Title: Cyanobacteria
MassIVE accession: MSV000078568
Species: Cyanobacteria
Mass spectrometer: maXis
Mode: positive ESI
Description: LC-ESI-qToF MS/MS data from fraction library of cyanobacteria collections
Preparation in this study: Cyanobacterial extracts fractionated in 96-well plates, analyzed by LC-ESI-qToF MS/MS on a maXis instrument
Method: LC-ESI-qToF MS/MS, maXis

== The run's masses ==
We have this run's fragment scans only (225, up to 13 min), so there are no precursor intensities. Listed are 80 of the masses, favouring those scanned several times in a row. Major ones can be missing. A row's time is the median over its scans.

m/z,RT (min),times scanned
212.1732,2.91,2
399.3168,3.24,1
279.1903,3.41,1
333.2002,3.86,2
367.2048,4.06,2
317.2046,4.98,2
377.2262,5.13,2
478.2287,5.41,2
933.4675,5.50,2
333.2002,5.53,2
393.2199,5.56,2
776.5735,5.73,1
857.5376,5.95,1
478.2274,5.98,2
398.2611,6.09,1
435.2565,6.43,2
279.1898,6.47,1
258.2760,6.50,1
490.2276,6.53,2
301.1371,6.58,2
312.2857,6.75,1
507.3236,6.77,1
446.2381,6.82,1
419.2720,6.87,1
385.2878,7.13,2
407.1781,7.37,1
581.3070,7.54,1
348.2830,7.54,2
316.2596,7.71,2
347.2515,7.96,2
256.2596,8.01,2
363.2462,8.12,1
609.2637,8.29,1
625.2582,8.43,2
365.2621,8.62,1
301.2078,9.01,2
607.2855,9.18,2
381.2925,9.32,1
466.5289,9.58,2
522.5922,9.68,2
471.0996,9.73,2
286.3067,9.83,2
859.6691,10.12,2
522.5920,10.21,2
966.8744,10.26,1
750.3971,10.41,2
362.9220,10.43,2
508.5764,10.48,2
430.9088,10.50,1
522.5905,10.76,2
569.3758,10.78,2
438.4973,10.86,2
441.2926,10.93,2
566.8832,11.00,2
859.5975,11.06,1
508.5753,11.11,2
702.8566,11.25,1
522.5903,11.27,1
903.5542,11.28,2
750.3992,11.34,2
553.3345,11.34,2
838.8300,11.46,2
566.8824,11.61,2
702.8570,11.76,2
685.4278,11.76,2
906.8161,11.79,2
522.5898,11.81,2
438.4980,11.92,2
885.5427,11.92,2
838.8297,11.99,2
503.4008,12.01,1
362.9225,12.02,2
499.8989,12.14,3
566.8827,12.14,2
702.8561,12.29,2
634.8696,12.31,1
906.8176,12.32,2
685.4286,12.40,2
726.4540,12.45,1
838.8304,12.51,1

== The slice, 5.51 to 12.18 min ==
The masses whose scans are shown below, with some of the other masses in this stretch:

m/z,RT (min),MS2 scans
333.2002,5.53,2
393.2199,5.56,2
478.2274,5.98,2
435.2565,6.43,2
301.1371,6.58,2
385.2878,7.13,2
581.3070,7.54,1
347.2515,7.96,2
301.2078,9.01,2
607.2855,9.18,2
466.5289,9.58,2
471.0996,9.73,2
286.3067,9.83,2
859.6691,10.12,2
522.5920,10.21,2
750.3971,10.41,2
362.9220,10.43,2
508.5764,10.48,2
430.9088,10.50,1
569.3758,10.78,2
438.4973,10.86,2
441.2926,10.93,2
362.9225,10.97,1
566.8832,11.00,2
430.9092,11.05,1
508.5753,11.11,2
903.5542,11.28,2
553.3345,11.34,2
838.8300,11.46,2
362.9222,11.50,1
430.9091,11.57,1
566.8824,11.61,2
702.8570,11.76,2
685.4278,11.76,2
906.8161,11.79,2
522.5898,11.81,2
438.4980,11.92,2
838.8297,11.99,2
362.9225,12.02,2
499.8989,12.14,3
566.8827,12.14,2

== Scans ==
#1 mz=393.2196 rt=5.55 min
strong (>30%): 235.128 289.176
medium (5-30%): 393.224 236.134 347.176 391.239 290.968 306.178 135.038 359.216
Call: Ion formula probably C23H34ClO3+. This ion alone may not settle the call. Some main peaks are unassigned, so the spectrum may be mixed.

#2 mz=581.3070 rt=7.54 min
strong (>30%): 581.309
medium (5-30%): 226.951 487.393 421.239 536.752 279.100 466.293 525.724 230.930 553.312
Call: Ion formula probably C35H41N4O4+. This scan alone may not settle the call.

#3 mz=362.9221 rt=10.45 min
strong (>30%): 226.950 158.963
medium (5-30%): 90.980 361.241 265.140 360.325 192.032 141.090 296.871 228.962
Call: Reads as inorganic or metal-containing ion.

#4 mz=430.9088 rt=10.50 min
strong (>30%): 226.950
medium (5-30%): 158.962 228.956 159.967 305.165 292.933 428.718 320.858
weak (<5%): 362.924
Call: Reads as inorganic or metal-containing ion.

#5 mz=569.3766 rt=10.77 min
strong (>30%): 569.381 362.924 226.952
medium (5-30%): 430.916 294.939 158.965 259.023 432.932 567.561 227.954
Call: Ion formula probably C33H54NaO6+. This ion alone may not settle the call. Some main peaks are unassigned, so the spectrum may be mixed.

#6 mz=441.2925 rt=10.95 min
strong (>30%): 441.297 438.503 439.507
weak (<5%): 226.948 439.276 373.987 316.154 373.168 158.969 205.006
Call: Ion formula probably C26H42NaO4+. Some main peaks are unassigned, so the spectrum may be mixed.

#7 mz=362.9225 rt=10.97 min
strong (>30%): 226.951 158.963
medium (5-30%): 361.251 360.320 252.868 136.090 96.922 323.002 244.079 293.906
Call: Reads as salt cluster ion.

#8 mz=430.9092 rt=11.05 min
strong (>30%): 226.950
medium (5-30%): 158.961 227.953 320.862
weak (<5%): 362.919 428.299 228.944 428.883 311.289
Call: Reads as inorganic or metal-containing ion.

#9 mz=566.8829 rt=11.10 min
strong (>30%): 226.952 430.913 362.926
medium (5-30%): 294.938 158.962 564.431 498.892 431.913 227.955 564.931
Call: Reads as inorganic or metal-containing ion.

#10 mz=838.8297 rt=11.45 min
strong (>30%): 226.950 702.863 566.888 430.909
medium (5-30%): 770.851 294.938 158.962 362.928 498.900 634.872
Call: Probably not a sample metabolite as such: salt cluster ion, C12H8O20F6Na11+. This scan alone may not settle the call.

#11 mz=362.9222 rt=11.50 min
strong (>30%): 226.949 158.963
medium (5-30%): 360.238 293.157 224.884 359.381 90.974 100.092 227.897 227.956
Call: Reads as inorganic or metal-containing ion.

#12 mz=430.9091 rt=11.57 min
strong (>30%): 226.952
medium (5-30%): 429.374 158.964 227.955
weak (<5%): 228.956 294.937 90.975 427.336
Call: Reads as inorganic or metal-containing ion.

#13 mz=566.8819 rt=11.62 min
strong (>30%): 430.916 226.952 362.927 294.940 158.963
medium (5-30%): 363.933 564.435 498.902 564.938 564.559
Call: Reads as inorganic or metal-containing ion.

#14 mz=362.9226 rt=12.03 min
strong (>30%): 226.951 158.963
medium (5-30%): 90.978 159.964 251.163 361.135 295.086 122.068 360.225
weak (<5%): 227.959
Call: Reads as salt cluster ion.

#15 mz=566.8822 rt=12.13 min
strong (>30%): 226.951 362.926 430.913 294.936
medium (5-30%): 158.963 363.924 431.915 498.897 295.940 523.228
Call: Reads as inorganic or metal-containing ion.

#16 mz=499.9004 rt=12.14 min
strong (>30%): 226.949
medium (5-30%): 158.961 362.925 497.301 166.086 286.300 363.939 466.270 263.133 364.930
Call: Reads as inorganic or metal-containing ion. This scan alone may not settle the call.

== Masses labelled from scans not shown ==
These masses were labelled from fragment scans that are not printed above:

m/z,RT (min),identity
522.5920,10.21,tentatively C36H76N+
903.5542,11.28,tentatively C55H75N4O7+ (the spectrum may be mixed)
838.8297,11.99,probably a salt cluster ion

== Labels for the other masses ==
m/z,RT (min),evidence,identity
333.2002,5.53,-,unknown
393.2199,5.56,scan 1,tentatively C23H34ClO3+ (the spectrum may be mixed)
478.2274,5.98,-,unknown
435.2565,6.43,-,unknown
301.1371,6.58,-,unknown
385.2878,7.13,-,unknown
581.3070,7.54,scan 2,tentatively C35H41N4O4+
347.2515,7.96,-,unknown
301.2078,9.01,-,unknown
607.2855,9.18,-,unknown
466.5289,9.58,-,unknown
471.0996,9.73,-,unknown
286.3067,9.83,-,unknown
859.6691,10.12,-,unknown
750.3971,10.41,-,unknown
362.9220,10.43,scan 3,probably an inorganic or metal-containing ion
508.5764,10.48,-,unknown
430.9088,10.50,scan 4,probably an inorganic or metal-containing ion
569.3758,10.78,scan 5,tentatively C33H54NaO6+ (the spectrum may be mixed)
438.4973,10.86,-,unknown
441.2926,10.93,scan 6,tentatively C26H42NaO4+ (the spectrum may be mixed)
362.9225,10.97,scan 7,probably a salt cluster ion
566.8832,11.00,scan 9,probably an inorganic or metal-containing ion
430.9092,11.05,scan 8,probably an inorganic or metal-containing ion
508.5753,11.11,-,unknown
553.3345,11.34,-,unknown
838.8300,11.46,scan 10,probably a salt cluster ion
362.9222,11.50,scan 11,probably an inorganic or metal-containing ion
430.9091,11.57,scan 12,probably an inorganic or metal-containing ion
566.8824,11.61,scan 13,probably an inorganic or metal-containing ion
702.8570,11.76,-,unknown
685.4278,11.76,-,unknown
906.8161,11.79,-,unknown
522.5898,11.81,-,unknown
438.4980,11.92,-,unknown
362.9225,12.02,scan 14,probably a salt cluster ion
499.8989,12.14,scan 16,probably an inorganic or metal-containing ion
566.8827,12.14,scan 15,probably an inorganic or metal-containing ion